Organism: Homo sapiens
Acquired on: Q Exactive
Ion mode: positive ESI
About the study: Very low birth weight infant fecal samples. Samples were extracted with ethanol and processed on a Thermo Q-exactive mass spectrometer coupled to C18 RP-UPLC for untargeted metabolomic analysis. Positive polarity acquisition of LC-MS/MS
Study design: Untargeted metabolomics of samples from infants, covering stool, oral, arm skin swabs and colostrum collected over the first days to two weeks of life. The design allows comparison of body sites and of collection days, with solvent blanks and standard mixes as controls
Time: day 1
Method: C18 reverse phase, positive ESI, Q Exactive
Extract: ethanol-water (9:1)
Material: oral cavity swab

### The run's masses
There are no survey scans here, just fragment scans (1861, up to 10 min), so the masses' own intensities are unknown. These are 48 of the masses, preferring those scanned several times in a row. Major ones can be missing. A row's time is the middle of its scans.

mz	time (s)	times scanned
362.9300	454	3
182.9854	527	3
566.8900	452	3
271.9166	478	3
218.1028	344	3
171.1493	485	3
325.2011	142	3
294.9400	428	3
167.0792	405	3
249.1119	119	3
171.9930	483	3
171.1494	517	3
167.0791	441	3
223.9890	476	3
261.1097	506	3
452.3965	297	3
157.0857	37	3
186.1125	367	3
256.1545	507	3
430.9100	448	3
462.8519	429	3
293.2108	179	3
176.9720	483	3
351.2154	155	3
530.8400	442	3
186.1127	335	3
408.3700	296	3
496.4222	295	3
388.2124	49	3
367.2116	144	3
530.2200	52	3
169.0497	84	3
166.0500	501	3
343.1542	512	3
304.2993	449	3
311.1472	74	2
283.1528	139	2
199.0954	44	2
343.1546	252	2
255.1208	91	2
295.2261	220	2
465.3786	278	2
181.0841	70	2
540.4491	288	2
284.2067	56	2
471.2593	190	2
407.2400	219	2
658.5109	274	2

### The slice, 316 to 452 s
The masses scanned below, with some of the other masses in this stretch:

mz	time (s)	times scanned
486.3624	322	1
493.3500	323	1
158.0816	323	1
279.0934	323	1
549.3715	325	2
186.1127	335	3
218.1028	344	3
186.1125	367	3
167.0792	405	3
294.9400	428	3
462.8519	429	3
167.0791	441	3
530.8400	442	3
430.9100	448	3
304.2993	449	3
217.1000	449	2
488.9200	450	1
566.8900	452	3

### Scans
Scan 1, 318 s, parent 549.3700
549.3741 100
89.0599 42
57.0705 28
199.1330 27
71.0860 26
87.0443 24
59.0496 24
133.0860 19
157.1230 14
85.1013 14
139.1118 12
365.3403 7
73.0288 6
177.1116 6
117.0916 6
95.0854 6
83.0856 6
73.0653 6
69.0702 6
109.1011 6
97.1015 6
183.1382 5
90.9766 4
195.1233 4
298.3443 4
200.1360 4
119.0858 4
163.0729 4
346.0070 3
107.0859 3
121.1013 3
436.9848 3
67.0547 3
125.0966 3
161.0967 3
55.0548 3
Fragments with one fitting formula: 157.1230 C9H17O2+, 121.1013 C9H13+, 119.0858 C9H11+, 117.0916 C6H13O2+, 109.1011 C8H13+, 107.0859 C8H11+, 97.1015 C7H13+, 95.0854 C7H11+, 89.0599 C4H9O2+, 87.0443 C4H7O2+, 85.1013 C6H13+, 83.0856 C6H11+, 73.0653 C4H9O+, 73.0288 C3H5O2+, 71.0860 C5H11+, 69.0702 C5H9+, 67.0547 C5H7+, 59.0496 C3H7O+, 57.0705 C4H9+, 55.0548 C4H7+. Possible markers: 89.0599 (polyethylene glycol unit).

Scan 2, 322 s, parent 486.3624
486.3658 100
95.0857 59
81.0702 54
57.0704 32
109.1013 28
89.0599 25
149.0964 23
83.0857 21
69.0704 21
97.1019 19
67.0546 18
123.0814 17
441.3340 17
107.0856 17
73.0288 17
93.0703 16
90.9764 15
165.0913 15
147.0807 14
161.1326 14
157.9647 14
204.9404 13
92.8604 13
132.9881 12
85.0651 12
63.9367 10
Fragments with one fitting formula: 161.1326 C12H17+, 109.1013 C8H13+, 107.0856 C8H11+, 97.1019 C7H13+, 95.0857 C7H11+, 93.0703 C7H9+, 89.0599 C4H9O2+, 83.0857 C6H11+, 81.0702 C6H9+, 73.0288 C3H5O2+, 69.0704 C5H9+, 67.0546 C5H7+, 57.0704 C4H9+. Possible markers: 89.0599 (polyethylene glycol unit). Formula candidates: C27H52NO4S+, score 0.18.

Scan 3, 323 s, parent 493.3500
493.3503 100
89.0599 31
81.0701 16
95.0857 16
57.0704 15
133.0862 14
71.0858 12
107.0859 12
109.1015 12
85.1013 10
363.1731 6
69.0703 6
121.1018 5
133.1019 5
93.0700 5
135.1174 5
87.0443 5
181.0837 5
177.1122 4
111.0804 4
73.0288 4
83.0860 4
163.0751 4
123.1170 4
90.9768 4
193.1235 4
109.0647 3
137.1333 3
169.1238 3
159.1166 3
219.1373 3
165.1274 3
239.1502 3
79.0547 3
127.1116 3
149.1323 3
Best ion formula, uncertain: C27H50NaO6+.
Peak formulas, by exact mass: 57.0704 = C4H9+; 69.0703 = C5H9+; 71.0858 = C5H11+; 73.0288 = C3H5O2+; 79.0547 = C6H7+; 81.0701 = C6H9+; 83.0860 = C6H11+; 85.1013 = C6H13+; 87.0443 = C4H7O2+; 93.0700 = C7H9+; 95.0857 = C7H11+; 107.0859 = C8H11+; 109.0647 = C7H9O+; 109.1015 = C8H13+; 111.0804 = C7H11O+; 121.1018 = C9H13+; 123.1170 = C9H15+; 127.1116 = C8H15O+; 133.1019 = C10H13+; 135.1174 = C10H15+; 137.1333 = C10H17+; 149.1323 = C11H17+; 159.1166 = C12H15+; 163.0751 = C10H11O2+; 165.1274 = C11H17O+; 181.0837 = C8H14NaO3+; 193.1235 = C12H17O2+; 239.1502 = C10H23O6+; 493.3503 = C27H50NaO6+ precursor

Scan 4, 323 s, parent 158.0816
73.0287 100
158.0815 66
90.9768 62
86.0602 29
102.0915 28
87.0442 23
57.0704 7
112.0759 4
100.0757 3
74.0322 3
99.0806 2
Best ion formula, uncertain: C7H12NO3+.
Peak formulas, by exact mass: 57.0704 = C4H9+; 73.0287 = C3H5O2+ (loss of C4H7NO); 86.0602 = C4H8NO+ (loss of C3H4O2); 87.0442 = C4H7O2+ (loss of C3H5NO); 102.0915 = C5H12NO+ (loss of C2O2); 112.0759 = C6H10NO+ (loss of CH2O2); 158.0815 = C7H12NO3+ precursor

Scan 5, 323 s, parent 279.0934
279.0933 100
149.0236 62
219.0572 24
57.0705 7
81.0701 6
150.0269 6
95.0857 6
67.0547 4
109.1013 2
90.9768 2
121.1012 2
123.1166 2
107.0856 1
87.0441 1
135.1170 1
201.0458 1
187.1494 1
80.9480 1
Best ion formula, uncertain: C18H16OP+.

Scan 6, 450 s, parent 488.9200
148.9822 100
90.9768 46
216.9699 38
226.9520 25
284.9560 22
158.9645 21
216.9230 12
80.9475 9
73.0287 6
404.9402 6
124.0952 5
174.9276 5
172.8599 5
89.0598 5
Likely inorganic or metal-containing ion.

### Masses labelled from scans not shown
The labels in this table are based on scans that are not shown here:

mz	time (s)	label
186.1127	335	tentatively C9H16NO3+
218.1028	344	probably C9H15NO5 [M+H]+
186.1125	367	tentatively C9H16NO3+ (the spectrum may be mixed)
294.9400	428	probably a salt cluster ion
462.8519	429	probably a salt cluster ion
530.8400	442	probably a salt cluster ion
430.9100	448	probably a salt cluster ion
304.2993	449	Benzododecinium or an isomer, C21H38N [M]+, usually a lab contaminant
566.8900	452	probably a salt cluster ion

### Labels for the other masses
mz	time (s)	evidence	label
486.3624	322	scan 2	not assigned
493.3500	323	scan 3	tentatively C27H50NaO6+
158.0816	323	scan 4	tentatively C7H12NO3+
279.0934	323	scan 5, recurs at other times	tentatively C18H16OP+ (perhaps background, or a peak's tail)
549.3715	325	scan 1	not assigned
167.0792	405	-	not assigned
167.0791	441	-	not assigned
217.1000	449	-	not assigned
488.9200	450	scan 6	probably an inorganic or metal-containing ion